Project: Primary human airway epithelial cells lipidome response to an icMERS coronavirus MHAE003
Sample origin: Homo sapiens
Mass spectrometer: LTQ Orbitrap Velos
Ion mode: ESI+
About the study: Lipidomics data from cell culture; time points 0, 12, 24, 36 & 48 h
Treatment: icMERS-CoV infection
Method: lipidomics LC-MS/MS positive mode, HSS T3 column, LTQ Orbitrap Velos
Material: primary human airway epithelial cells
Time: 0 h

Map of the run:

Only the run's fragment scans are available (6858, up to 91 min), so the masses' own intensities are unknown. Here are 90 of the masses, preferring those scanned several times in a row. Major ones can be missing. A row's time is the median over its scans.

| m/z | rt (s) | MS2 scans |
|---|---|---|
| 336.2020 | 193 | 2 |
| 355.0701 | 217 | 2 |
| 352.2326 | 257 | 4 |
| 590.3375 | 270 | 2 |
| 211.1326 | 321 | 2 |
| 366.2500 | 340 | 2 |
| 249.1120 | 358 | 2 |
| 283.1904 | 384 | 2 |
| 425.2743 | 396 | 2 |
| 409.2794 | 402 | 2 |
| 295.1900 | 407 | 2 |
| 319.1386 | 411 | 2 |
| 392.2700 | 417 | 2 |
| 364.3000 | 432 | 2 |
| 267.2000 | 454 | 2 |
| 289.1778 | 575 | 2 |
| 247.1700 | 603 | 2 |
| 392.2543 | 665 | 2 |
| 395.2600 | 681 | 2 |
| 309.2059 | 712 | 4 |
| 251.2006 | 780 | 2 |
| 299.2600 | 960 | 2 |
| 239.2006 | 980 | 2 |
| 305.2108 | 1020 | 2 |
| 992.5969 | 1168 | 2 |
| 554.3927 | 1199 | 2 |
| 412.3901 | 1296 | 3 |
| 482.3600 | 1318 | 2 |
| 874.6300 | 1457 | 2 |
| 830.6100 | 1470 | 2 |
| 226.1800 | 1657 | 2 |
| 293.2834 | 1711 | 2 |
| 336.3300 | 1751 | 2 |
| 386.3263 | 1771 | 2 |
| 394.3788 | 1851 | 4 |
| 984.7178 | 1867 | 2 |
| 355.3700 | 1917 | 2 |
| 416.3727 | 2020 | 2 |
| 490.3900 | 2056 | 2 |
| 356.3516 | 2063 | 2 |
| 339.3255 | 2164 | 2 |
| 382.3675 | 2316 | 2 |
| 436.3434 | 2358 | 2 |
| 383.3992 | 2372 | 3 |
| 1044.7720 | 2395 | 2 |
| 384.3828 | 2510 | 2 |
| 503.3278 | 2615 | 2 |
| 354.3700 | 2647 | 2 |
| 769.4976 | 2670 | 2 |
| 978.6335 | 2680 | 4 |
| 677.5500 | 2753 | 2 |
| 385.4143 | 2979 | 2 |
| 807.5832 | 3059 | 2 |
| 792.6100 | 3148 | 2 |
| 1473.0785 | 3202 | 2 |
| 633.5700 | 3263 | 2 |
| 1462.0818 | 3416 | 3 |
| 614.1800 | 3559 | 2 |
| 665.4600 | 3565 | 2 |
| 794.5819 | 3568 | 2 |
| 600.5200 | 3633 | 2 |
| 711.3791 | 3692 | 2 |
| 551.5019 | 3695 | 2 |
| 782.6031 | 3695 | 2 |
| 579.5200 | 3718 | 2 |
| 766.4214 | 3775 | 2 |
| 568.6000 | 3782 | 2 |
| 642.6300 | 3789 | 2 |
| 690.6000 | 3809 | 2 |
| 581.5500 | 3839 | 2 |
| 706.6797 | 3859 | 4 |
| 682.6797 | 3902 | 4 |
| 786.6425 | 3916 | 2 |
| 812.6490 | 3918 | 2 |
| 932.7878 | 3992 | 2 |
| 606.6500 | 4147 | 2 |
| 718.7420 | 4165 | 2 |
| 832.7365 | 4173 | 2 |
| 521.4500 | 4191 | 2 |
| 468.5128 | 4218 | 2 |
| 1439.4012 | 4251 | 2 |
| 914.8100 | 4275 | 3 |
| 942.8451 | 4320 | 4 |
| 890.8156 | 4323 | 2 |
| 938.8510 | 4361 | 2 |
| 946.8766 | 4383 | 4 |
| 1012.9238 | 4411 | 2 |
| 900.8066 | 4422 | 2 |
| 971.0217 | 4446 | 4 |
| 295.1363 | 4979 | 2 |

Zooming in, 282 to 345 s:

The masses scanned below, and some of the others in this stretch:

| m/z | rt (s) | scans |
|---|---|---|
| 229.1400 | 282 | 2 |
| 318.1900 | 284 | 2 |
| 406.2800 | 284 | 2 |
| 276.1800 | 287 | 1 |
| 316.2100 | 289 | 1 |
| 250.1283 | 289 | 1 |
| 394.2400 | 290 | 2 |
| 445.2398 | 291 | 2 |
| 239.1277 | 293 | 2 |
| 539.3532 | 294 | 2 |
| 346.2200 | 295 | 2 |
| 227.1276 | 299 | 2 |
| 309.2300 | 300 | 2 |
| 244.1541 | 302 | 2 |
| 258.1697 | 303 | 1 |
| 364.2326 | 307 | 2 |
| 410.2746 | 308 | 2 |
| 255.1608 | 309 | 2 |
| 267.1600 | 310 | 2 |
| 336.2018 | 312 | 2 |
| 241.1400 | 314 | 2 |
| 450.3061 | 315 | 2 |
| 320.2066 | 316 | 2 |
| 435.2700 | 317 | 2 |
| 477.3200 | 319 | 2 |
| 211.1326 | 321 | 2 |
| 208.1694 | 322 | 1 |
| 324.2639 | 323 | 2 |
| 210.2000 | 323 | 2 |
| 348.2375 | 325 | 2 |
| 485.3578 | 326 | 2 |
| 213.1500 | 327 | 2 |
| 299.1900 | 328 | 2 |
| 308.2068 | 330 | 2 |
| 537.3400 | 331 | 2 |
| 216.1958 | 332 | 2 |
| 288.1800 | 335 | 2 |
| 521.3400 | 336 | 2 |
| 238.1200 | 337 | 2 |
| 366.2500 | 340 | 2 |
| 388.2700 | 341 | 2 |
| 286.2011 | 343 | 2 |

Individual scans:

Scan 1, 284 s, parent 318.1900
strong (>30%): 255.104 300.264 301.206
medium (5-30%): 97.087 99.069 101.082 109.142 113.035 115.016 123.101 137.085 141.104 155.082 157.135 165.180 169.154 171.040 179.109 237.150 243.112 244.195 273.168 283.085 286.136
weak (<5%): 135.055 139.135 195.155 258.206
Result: Composition C15H28NO6+; not identified further. This scan alone may not settle the call. Some main peaks are unassigned, so the spectrum may be mixed.

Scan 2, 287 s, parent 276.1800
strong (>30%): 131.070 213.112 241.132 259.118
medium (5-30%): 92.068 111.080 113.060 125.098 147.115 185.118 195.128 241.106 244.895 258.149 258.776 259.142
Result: Tentative composition C13H26NO5+. (p = 0.51).
Annotated peaks:
  111.080 = C7H11O+
  113.060 = C6H9O2+
  131.070 = C6H11O3+
  185.118 = C10H17O3+ (C3H9NO2 lost)
  213.112 = C11H17O4+

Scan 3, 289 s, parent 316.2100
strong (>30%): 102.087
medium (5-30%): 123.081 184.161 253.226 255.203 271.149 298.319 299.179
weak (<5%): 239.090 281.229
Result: Tentative composition C16H30NO5+. This scan alone may not settle the call. Some main peaks are unassigned, so the spectrum may be mixed.

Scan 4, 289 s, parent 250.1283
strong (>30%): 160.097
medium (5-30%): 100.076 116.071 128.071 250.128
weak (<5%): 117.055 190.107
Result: Ion C10H20NO6+, likely [M+H]+ of C10H19NO6; structure open. (p = 0.97). Class: Carboxylic acids and derivatives.
Annotated peaks:
  100.076 = C5H10NO+
  116.071 = C5H10NO2+
  117.055 = C5H9O3+
  128.071 = C6H10NO2+
  160.097 = C7H14NO3+ (C3H6O3 lost)
  250.128 = C10H20NO6+ precursor

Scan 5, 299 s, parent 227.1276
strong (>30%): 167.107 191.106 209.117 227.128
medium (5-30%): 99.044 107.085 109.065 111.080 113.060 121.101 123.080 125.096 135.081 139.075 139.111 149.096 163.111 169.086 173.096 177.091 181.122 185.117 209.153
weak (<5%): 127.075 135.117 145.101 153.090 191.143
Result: Composition C12H19O4+; not identified further. (p = 0.99).
Annotated peaks:
  99.044 = C5H7O2+
  107.085 = C8H11+
  109.065 = C7H9O+
  111.080 = C7H11O+
  113.060 = C6H9O2+
  121.101 = C9H13+
  123.080 = C8H11O+
  125.096 = C8H13O+
  127.075 = C7H11O2+
  135.081 = C9H11O+ (C3H8O3 lost)
  135.117 = C10H15+ (C2H4O4 lost)
  139.075 = C8H11O2+ (C4H8O2 lost)
  139.111 = C9H15O+ (C3H4O3 lost)
  149.096 = C10H13O+ (C2H6O3 lost)
  153.090 = C9H13O2+ (C3H6O2 lost)
  163.111 = C11H15O+ (CH2O2 + H2O lost)
  167.107 = C10H15O2+ (C2H4O2 lost)
  169.086 = C9H13O3+ (C3H6O lost)
  173.096 = C12H13O+ (3 H2O lost)
  177.091 = C11H13O2+
  181.122 = C11H17O2+ (CH2O2 lost)
  185.117 = C10H17O3+ (C2H2O lost)
  191.106 = C12H15O2+ (2 H2O lost)
  209.117 = C12H17O3+ (H2O lost)
  227.128 = C12H19O4+ precursor

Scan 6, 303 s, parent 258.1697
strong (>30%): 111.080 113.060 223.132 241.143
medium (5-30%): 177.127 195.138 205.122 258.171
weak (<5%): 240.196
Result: Composition C13H24NO4+; not identified further. (p = 1.00). Class: Lactones.
Annotated peaks:
  111.080 = C7H11O+
  113.060 = C6H9O2+
  177.127 = C12H17O+
  195.138 = C12H19O2+ (CH5NO2 lost)
  205.122 = C13H17O2+ (2 H2O + NH3 lost)
  223.132 = C13H19O3+ (H2O + NH3 lost)
  241.143 = C13H21O4+ (NH3 lost)
  258.171 = C13H24NO4+ precursor

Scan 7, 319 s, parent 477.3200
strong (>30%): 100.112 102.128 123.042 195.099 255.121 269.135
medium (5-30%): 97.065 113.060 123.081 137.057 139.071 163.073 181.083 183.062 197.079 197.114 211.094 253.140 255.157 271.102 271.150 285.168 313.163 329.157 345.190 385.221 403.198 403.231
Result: Tentative composition C28H45O6+. This scan alone may not settle the call. Some main peaks are unassigned, so the spectrum may be mixed.

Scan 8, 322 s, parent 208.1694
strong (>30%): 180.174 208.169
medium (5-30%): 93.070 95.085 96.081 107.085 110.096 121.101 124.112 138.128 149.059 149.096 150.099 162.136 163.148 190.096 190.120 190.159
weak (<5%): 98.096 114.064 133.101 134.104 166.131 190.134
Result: Composition C13H22NO+; not identified further. (p = 0.93).
Annotated peaks:
  93.070 = C7H9+
  95.085 = C7H11+
  96.081 = C6H10N+
  107.085 = C8H11+
  110.096 = C7H12N+ (C6H10O lost)
  121.101 = C9H13+ (C4H9NO lost)
  124.112 = C8H14N+ (C5H8O lost)
  138.128 = C9H16N+ (C4H6O lost)
  149.096 = C10H13O+ (C3H9N lost)
  163.148 = C12H19+ (CH3NO lost)
  180.174 = C12H22N+ (CO lost)
  190.159 = C13H20N+ (H2O lost)
  208.169 = C13H22NO+ precursor

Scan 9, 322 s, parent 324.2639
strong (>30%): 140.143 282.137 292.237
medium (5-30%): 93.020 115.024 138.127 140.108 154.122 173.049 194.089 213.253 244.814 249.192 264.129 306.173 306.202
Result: Tentative composition C18H34N3O2+.

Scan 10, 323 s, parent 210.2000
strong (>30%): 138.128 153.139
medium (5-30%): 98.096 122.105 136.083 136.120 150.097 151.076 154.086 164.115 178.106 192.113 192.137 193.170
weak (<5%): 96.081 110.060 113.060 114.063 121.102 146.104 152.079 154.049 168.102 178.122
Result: No annotation.

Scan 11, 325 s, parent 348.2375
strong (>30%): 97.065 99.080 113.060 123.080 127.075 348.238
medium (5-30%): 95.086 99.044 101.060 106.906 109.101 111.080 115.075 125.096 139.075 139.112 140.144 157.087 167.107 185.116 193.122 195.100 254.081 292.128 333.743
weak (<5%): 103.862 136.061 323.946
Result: Tentative composition C17H34NO6+. (p = 0.78).
Annotated peaks:
  95.086 = C7H11+
  97.065 = C6H9O+
  99.044 = C5H7O2+
  99.080 = C6H11O+
  101.060 = C5H9O2+
  109.101 = C8H13+
  111.080 = C7H11O+
  113.060 = C6H9O2+
  115.075 = C6H11O2+
  123.080 = C8H11O+
  125.096 = C8H13O+
  127.075 = C7H11O2+
  136.061 = C4H10NO4+
  139.075 = C8H11O2+
  139.112 = C9H15O+
  140.144 = C9H18N+
  167.107 = C10H15O2+
  185.116 = C10H17O3+
  348.238 = C17H34NO6+ precursor

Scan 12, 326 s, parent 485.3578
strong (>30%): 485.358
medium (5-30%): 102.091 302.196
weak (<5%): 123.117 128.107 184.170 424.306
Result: [M+H]+ of C26H48N2O6, probably CC1(C)CC(OC(=O)CCC(=O)OC2CC(C)(C)N(CCO)C(C)(C)C2)CC(C)(C)N1CCO. (p = 0.72). Class: Piperidines.
Possible structures for C26H48N2O6 [M+H]+ (probability):
  CC1(C)CC(OC(=O)CCC(=O)OC2CC(C)(C)N(CCO)C(C)(C)C2)CC(C)(C)N1CCO (0.72)
  CCON1C(C)(C)CC(OC(=O)CCC(=O)OC2CC(C)(C)N(OCC)C(C)(C)C2)CC1(C)C (0.04)
  not listed (0.24)
Annotated peaks:
  102.091 = C5H12NO+
  123.117 = C9H15+
  128.107 = C7H14NO+
  184.170 = C11H22NO+
  302.196 = C15H28NO5+
  485.358 = C26H49N2O6+ precursor

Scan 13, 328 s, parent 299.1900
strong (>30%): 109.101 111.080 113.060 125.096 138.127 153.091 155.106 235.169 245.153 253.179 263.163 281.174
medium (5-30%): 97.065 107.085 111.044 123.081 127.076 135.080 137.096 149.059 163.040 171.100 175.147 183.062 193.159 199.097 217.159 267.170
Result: By mass alone: 138.127 C9H16N+, 123.081 C8H11O+, 109.101 C8H13+, 107.085 C8H11+.

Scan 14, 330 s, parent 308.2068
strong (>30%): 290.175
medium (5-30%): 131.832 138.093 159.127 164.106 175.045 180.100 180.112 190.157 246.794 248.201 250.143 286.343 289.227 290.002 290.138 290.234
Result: Tentative composition C14H30NO6+. This spectrum alone may not be enough to confirm it.

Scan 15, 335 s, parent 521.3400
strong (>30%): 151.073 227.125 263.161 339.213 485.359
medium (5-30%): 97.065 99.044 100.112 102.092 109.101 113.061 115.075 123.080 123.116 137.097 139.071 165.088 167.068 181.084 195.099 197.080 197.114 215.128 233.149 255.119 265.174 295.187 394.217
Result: By mass alone: 109.101 C8H13+, 100.112 C6H14N+, 99.044 C5H7O2+.

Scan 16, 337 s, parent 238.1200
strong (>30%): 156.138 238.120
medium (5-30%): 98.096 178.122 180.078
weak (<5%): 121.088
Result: Formula candidates: C9H21NO4P+, score 0.31. By mass alone: 98.096 C6H12N+.

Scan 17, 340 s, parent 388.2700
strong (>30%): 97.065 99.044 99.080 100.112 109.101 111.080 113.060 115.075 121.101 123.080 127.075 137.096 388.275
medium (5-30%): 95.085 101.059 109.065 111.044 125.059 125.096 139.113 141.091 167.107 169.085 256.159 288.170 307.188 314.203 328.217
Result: Formula candidates: C20H38NO6+, score 0.22. By mass alone: 139.113 C9H15O+, 121.101 C9H13+, 111.044 C6H7O2+, 109.101 C8H13+, 100.112 C6H14N+, 95.085 C7H11+.

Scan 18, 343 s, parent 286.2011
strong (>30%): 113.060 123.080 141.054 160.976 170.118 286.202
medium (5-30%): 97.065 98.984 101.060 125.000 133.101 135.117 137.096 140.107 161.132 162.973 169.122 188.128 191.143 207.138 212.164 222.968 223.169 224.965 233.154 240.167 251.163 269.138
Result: Tentative composition C15H28NO4+. This scan alone may not settle the call. (p = 0.59).
Annotated peaks:
  97.065 = C6H9O+
  101.060 = C5H9O2+
  113.060 = C6H9O2+
  123.080 = C8H11O+
  133.101 = C10H13+
  135.117 = C10H15+
  137.096 = C9H13O+
  140.107 = C8H14NO+
  141.054 = C7H9O3+
  161.132 = C12H17+
  169.122 = C10H17O2+
  170.118 = C9H16NO2+
  188.128 = C9H18NO3+ (C6H10O lost)
  191.143 = C13H19O+
  207.138 = C13H19O2+
  212.164 = C12H22NO2+ (C3H6O2 lost)
  223.169 = C14H23O2+ (CH5NO2 lost)
  233.154 = C15H21O2+ (2 H2O + NH3 lost)
  251.163 = C15H23O3+ (H2O + NH3 lost)
  286.202 = C15H28NO4+ precursor

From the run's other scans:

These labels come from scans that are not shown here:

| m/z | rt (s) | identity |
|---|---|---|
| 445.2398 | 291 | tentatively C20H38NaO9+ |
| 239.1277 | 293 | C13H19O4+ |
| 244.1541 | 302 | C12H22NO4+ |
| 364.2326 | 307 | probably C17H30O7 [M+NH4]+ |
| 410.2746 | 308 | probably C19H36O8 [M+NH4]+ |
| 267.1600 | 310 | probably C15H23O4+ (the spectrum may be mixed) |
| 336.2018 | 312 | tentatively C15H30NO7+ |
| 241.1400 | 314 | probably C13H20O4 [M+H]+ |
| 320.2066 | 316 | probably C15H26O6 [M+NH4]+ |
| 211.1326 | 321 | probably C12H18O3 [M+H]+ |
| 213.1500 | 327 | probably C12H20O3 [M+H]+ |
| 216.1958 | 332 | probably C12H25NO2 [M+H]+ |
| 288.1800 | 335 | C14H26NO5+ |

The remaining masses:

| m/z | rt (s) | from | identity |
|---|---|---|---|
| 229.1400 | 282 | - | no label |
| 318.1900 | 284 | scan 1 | probably C15H28NO6+ (the spectrum may be mixed) |
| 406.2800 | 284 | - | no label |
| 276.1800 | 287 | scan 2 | tentatively C13H26NO5+ |
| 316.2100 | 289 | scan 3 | tentatively C16H30NO5+ (the spectrum may be mixed) |
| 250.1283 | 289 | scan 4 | probably C10H19NO6 [M+H]+ |
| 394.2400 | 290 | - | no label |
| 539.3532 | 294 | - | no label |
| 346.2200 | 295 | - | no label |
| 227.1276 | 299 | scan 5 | C12H19O4+ |
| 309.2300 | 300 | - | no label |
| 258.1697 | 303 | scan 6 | C13H24NO4+ |
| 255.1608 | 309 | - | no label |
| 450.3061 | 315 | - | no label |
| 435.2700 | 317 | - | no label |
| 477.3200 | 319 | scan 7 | tentatively C28H45O6+ (the spectrum may be mixed) |
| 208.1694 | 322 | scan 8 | C13H22NO+ |
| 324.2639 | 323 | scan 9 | tentatively C18H34N3O2+ |
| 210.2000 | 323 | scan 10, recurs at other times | no label (perhaps background, or a peak's tail) |
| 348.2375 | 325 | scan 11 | tentatively C17H34NO6+ |
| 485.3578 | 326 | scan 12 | likely CC1(C)CC(OC(=O)CCC(=O)OC2CC(C)(C)N(CCO)C(C)(C)C2)CC(C)(C)N1CCO, C26H48N2O6 [M+H]+, usually a lab contaminant |
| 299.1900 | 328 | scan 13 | no label |
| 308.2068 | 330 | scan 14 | tentatively C14H30NO6+ |
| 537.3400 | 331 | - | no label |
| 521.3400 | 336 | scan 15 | no label |
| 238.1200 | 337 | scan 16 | no label |
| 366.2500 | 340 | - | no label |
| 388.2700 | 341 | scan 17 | no label |
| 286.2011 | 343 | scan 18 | tentatively C15H28NO4+ |